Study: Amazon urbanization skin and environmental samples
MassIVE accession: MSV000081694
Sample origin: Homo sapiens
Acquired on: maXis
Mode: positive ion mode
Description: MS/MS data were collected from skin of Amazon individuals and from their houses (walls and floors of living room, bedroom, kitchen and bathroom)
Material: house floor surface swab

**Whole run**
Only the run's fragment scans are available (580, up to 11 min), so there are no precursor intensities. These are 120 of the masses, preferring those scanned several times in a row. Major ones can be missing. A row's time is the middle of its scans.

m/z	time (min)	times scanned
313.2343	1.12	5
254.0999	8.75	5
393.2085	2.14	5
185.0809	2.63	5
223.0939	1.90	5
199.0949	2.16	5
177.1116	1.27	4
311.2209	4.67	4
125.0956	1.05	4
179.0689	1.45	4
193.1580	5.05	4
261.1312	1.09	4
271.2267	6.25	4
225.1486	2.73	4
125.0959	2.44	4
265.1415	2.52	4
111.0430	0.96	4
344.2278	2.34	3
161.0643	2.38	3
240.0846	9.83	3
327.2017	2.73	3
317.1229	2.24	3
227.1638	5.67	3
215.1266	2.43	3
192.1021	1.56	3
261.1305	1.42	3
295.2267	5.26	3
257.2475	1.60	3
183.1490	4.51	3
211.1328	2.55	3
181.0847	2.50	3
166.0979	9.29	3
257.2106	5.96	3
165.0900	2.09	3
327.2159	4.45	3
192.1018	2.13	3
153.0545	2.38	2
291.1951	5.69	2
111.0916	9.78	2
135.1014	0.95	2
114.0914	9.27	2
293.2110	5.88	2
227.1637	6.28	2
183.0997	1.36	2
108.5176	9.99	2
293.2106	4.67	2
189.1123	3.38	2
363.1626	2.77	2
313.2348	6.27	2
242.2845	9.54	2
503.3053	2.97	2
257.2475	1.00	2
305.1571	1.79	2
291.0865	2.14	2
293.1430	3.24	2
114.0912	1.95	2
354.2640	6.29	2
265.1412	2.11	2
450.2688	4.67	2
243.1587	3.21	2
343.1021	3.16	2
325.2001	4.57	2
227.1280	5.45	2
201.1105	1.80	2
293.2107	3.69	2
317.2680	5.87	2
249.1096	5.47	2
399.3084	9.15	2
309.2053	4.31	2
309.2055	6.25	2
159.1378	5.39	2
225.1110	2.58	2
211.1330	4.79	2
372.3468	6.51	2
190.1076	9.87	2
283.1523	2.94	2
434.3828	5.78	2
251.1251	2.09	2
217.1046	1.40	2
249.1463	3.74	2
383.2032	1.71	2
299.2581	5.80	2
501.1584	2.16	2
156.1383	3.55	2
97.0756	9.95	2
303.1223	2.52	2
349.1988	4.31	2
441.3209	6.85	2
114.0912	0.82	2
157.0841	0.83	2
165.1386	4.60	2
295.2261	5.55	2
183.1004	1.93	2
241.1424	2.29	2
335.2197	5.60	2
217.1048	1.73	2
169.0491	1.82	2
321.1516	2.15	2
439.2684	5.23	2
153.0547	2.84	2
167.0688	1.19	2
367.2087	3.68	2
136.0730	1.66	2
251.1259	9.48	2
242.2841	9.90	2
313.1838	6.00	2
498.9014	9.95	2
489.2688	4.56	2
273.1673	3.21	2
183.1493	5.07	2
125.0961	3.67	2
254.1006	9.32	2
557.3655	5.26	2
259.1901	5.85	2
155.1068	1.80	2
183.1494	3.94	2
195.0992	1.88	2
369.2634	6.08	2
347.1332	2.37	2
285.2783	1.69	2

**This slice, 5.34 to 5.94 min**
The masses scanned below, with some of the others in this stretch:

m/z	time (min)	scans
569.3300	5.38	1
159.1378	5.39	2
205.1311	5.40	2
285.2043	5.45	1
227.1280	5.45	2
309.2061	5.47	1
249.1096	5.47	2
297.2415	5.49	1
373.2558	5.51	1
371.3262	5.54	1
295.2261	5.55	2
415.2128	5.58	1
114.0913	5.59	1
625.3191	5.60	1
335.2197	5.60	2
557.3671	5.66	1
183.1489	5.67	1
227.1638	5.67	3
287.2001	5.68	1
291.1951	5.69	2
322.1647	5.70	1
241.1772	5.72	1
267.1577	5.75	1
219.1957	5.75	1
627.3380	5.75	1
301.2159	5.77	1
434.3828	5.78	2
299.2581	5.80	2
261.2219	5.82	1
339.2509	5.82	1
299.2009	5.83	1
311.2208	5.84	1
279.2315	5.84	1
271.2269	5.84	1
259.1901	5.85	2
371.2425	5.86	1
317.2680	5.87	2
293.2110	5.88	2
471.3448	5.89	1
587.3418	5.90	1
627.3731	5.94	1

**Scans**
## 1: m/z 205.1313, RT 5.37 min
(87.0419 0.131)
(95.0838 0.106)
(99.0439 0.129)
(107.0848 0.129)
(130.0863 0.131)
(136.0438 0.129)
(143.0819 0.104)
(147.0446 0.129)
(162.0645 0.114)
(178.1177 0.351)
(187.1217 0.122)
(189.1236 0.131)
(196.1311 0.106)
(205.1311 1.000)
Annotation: Mass differences fit H2O to 187.1217.

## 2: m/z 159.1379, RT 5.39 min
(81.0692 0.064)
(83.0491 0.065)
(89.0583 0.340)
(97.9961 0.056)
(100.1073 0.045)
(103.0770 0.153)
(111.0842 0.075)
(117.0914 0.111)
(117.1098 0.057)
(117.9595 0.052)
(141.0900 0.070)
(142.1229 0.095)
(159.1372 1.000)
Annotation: The ion is C9H19O2+. A better scan would help confirm this.

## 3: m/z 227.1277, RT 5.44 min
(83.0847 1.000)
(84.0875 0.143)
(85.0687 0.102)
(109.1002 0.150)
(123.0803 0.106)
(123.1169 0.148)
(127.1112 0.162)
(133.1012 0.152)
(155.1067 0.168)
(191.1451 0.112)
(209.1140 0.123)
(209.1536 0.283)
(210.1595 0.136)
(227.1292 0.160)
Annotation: The ion is C12H19O4+.
Fragment ions:
- 83.0847: C6H11+ (loss of C6H8O4)
- 109.1002: C8H13+ (loss of C4H6O4)
- 123.0803: C8H11O+ (loss of C4H8O3)
- 123.1169: C9H15+ (loss of C3H4O4)
- 127.1112: C8H15O+ (loss of C4H4O3)
- 133.1012: C10H13+ (loss of C2H6O4)
- 155.1067: C9H15O2+ (loss of C3H4O2)
- 227.1292: precursor

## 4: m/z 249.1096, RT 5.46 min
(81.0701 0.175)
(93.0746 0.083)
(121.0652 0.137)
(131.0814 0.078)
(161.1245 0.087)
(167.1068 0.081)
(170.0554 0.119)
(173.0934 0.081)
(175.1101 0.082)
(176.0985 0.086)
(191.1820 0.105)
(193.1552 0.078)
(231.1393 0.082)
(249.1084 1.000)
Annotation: Ion formula probably C12H18NaO4+.

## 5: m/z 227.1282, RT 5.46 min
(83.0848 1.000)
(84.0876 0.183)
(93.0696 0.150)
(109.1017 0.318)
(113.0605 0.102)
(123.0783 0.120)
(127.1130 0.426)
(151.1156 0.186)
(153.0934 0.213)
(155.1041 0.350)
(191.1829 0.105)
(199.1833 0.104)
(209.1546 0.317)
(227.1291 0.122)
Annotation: Likely formula C12H18O4 ([M+H]+, ion C12H19O4+).

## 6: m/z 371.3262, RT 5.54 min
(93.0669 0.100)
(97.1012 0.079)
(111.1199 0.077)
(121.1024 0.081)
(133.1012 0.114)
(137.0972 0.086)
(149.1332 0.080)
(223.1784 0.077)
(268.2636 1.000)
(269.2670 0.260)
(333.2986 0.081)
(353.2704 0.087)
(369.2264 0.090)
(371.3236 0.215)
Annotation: The ion is C21H43N2O3+. A better scan would help confirm this.
Fragment ions:
- 93.0669: C2H9N2O2+
- 97.1012: C7H13+
- 133.1012: C10H13+
- 137.0972: C9H13O+
- 149.1332: C11H17+
- 268.2636: C17H34NO+ (loss of C4H9NO2)
- 371.3236: precursor

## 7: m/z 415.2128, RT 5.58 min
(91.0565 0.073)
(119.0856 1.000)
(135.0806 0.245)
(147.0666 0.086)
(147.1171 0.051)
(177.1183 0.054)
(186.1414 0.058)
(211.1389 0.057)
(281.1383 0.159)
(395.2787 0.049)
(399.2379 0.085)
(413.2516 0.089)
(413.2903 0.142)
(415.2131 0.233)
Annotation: Ion formula probably C24H31O6+.
Candidates, with the chance of each:
- Dimethyldibenzylidene sorbitol, Cc1ccc(C2OC3COC(c4ccc(C)c(C)c4)OC3C(C(O)CO)O2)cc1C as [M+H]+ 0.17
- CCc1ccc(C2OC3COC(c4ccc(CC)cc4)OC3C(C(O)CO)O2)cc1 as [M+H]+ 0.13
- Schizandrin, COc1cc2c(c(OC)c1OC)-c1c(cc(OC)c(OC)c1OC)CC(C)(O)C(C)C2 as [M+H-H2O]+ 0.04
- Cc1ccc(C2OC3COC(c4ccc(C)cc4C)OC3C(C(O)CO)O2)c(C)c1 as [M+H]+ 0.04
- Cc1cc(C)cc(C2OC3COC(c4cc(C)cc(C)c4)OC3C(C(O)CO)O2)c1 as [M+H]+ 0.03
- something else 0.59
Fragment ions:
- 119.0856: C9H11+
- 135.0806: C9H11O+
- 147.1171: C11H15+
- 281.1383: C15H21O5+ (loss of C9H10O)
- 415.2131: precursor

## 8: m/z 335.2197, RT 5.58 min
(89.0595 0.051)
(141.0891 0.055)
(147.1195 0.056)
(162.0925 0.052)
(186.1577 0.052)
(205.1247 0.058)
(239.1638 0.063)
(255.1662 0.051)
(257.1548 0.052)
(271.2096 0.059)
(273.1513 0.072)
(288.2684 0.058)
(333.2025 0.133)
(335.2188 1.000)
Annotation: Ion formula probably C18H32NaO4+. This ion alone may not settle the call.

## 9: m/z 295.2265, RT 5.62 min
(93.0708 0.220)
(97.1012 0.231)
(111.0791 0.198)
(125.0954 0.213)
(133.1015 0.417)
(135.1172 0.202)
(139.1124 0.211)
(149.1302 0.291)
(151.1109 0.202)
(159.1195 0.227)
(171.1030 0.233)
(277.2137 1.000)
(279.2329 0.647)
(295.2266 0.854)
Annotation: Ion formula probably C18H31O3+. A better scan would help confirm this.

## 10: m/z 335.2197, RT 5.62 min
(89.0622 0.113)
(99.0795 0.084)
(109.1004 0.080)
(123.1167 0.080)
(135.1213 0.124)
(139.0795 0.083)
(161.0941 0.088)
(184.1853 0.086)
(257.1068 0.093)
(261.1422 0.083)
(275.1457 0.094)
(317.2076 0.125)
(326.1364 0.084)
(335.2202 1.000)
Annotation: Ion formula probably C18H32NaO4+. This ion alone may not settle the call.

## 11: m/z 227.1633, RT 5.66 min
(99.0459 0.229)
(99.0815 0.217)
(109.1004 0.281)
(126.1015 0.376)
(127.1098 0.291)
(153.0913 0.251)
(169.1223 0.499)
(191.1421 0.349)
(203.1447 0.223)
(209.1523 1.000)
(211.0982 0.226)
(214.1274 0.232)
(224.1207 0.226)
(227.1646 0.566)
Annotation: Ion formula probably C13H23O3+. Much of the strong signal is not assigned to this ion.

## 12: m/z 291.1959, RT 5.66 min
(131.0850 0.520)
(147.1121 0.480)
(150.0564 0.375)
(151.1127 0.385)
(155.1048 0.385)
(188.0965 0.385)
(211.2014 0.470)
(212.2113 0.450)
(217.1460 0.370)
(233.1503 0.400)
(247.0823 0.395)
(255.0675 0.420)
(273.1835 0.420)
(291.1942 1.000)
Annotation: Ion formula probably C18H27O3+. Much of the strong signal is not assigned to this ion.

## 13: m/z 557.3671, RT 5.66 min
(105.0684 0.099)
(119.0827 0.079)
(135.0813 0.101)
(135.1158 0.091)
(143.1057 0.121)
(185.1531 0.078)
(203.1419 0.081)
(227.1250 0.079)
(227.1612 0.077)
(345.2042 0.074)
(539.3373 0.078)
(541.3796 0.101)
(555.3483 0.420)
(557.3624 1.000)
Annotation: Fragments with one fitting formula: 135.0813 C9H11O+.

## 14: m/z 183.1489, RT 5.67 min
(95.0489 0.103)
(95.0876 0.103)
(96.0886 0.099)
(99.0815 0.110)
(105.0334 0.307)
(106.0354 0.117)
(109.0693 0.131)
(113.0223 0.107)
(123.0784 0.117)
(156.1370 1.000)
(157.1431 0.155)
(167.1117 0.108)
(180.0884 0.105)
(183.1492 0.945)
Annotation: Ion formula probably C10H19N2O+.

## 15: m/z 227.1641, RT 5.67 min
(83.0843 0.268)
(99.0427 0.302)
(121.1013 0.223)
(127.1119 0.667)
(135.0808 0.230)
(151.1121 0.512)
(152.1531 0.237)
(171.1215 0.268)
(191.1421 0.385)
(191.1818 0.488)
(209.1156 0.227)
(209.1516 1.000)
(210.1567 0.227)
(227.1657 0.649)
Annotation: The ion is C13H23O3+.

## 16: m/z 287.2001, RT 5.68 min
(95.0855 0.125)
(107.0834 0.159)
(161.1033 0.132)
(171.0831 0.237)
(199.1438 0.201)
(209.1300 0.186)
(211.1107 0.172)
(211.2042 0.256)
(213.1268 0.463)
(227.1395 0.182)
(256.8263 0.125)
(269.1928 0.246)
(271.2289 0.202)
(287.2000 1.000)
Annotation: Ion formula probably C19H27O2+.

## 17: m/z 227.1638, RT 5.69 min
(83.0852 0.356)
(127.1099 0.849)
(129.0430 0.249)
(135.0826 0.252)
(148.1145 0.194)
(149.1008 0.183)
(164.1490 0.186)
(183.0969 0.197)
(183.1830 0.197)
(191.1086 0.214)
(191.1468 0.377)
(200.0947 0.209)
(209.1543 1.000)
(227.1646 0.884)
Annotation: The ion is C13H23O3+. Much of the strong signal is not assigned to this ion.

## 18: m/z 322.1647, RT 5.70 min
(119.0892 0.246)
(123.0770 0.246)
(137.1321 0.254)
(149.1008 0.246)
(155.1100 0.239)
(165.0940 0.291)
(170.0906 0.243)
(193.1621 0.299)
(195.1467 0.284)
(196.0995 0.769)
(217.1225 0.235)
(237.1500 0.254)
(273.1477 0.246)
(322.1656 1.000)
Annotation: Fragments with one fitting formula: 137.1321 C10H17+.

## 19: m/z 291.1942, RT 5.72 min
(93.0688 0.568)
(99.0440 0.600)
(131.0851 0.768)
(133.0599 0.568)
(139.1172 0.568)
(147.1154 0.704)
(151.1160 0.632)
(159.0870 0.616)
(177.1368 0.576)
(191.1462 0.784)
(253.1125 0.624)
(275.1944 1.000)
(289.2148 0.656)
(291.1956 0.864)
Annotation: Ion formula probably C18H27O3+. A better scan would help confirm this. Much of the strong signal is not assigned to this ion.

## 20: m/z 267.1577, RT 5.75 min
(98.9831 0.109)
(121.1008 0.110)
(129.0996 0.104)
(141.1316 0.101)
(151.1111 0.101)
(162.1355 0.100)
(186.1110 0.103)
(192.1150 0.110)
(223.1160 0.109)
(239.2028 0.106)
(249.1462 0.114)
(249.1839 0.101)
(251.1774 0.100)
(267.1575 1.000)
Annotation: Ion formula probably C15H23O4+. This spectrum alone may not be enough to confirm it.

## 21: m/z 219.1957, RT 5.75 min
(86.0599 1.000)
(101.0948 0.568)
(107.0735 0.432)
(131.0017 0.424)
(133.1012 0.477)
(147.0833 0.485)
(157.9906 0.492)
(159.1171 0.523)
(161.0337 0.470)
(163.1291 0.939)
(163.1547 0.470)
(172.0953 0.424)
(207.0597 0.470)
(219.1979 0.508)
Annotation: Unknown.

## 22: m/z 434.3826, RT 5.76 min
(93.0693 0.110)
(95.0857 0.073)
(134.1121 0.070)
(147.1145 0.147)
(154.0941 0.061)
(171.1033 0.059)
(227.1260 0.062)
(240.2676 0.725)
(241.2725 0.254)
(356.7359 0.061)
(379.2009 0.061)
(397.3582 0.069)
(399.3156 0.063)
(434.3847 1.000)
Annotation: Fragments with one fitting formula: 95.0857 C7H11+, 93.0693 C7H9+.

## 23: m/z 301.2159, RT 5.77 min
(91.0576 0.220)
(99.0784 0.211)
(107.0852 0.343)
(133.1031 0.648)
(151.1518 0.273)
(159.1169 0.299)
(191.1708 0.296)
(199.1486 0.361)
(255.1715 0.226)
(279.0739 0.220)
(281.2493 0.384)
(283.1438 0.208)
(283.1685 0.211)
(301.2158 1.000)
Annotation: Ion formula probably C20H29O2+. Much of the strong signal is not assigned to this ion.

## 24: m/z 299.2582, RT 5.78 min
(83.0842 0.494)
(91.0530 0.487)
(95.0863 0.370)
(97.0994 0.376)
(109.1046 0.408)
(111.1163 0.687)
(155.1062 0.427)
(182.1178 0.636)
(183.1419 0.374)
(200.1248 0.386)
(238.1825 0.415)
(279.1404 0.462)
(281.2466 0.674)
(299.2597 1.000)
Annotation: The ion is C18H35O3+. Much of the strong signal is not assigned to this ion.

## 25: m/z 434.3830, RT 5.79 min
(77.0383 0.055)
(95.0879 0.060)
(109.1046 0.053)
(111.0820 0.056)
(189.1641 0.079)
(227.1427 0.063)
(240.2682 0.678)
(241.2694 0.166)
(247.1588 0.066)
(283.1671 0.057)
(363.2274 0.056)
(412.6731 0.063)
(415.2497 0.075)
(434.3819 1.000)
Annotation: Fragments with one fitting formula: 77.0383 C6H5+.

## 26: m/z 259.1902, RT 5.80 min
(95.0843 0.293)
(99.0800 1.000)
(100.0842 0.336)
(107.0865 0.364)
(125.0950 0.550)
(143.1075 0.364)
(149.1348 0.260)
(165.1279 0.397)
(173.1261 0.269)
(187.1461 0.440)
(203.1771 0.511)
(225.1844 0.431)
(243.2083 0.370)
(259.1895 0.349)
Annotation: Likely formula C14H26O4 ([M+H]+, ion C14H27O4+). Much of the strong signal is not assigned to this ion.

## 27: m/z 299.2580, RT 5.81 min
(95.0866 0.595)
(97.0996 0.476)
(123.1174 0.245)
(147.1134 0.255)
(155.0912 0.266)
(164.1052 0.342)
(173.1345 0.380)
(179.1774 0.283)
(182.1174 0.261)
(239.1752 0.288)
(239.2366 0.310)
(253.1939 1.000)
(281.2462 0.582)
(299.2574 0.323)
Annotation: The ion is C18H35O3+. Much of the strong signal is not assigned to this ion.

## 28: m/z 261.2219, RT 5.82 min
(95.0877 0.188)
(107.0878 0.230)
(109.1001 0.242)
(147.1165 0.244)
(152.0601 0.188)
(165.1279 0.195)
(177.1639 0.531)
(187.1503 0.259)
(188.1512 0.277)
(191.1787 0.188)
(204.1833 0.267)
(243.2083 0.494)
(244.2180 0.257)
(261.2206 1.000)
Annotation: The ion is C18H29O+.

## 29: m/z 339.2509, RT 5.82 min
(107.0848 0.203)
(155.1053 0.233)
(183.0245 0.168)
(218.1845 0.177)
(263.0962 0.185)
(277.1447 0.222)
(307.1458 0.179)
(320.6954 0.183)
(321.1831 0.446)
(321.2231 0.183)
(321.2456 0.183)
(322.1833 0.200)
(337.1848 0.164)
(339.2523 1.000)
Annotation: The ion is C18H36NaO4+. This ion alone may not settle the call. Much of the strong signal is not assigned to this ion.

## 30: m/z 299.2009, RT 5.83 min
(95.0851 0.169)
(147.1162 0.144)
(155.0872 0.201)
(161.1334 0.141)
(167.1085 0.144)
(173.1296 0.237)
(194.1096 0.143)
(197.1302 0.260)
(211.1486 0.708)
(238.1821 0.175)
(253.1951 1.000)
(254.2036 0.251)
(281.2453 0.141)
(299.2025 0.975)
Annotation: The ion is C20H27O2+.
Candidates, with the chance of each:
- CC(C)c1ccc2c(c1)C(O)CC1C(C)(C(=O)O)CCCC21C as [M+H-H2O]+ 0.19
- CC(C)c1ccc2c(c1)CC1OC(=O)C3(C)CCCC2(C)C13 as [M+H]+ 0.07
- something else 0.74
Fragment ions:
- 95.0851: C7H11+
- 147.1162: C11H15+ (loss of C9H12O2)
- 161.1334: C12H17+ (loss of C8H10O2)
- 194.1096: C15H14+•
- 211.1486: C16H19+ (loss of C4H8O2)
- 253.1951: C19H25+ (loss of CH2O2)
- 254.2036: C19H26+•
- 299.2025: precursor

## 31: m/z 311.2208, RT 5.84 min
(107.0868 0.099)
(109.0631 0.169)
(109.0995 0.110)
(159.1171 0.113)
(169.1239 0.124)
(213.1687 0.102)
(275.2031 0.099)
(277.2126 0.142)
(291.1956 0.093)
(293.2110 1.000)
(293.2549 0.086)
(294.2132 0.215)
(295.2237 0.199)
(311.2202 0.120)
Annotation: Likely formula C18H30O4 ([M+H]+, ion C18H31O4+). A better scan would help confirm this.
Fragment ions:
- 159.1171: C12H15+
- 293.2110: C18H29O3+ (loss of H2O)
- 311.2202: precursor

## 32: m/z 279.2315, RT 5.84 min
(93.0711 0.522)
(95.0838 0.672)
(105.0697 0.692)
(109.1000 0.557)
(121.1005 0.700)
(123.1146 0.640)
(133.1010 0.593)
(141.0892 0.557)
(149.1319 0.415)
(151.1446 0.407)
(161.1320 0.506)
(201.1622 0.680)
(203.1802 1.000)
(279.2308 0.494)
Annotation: Fragments with one fitting formula: 161.1320 C12H17+, 149.1319 C11H17+, 133.1010 C10H13+, 121.1005 C9H13+, 105.0697 C8H9+. Tentative formulas, best first: C18H31O2+, score 0.25.

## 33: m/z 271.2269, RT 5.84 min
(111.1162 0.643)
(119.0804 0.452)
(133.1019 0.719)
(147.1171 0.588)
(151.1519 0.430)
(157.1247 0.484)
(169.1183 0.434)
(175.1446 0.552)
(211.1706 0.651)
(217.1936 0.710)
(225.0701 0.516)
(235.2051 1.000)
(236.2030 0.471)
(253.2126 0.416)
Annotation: The ion is C16H31O3+.

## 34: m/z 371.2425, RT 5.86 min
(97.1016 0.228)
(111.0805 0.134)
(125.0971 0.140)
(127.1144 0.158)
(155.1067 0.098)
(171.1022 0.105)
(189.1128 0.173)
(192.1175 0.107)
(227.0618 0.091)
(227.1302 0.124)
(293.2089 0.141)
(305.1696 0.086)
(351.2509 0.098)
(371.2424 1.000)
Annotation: Ion formula probably C20H35O6+.

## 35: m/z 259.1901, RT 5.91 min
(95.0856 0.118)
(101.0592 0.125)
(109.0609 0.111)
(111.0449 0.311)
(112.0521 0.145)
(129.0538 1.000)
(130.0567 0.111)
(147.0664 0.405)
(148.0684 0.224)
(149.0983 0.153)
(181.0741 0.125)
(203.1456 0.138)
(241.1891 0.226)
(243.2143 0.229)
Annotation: Ion formula probably C14H27O4+.

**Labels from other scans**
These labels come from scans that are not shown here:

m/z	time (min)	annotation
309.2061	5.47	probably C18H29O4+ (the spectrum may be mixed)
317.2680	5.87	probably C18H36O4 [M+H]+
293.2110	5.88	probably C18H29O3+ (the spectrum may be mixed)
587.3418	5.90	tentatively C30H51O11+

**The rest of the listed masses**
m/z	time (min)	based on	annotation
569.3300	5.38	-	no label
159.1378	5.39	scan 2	probably C9H19O2+
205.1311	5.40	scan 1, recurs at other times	no label (perhaps background, or a peak's tail)
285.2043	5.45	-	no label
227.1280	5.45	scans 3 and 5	probably C12H18O4 [M+H]+
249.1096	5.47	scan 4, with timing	probably [M+Na]+ of the molecule that gives 227.1280 (C12H18O4)
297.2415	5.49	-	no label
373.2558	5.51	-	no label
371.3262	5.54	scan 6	probably C21H43N2O3+
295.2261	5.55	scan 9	tentatively C18H31O3+
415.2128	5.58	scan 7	tentatively C24H31O6+
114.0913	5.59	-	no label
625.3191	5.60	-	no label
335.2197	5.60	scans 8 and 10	tentatively C18H32NaO4+
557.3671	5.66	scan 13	no label
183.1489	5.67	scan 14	tentatively C10H19N2O+
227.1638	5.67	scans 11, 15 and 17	tentatively C13H23O3+ (the spectrum may be mixed)
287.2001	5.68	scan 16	tentatively C19H27O2+
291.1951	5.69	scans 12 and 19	tentatively C18H27O3+ (the spectrum may be mixed)
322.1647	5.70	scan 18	no label
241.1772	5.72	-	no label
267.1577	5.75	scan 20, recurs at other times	tentatively C15H23O4+ (perhaps background, or a peak's tail)
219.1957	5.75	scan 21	no label
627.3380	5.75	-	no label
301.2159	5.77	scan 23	tentatively C20H29O2+ (the spectrum may be mixed)
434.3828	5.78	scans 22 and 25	no label
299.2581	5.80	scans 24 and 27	probably C18H35O3+ (the spectrum may be mixed)
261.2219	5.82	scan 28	probably C18H29O+
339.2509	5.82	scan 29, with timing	probably [M+Na]+ of the molecule that gives 317.2680 (C18H36O4)
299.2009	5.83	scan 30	C20H27O2+
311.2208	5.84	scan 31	probably C18H30O4 [M+H]+
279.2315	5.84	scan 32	no label
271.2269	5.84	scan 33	probably C16H31O3+
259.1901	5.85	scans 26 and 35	probably C14H26O4 [M+H]+ (the spectrum may be mixed)
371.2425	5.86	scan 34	tentatively C20H35O6+
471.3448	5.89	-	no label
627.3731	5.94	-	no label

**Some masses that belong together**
- At 5.45 min, 2 masses probably come from one molecule, C12H18O4: 227.1280 [M+H]+ and 249.1096 [M+Na]+.
- At 5.87 min, 2 masses probably come from one molecule, C18H36O4: 317.2680 [M+H]+ and 339.2509 [M+Na]+.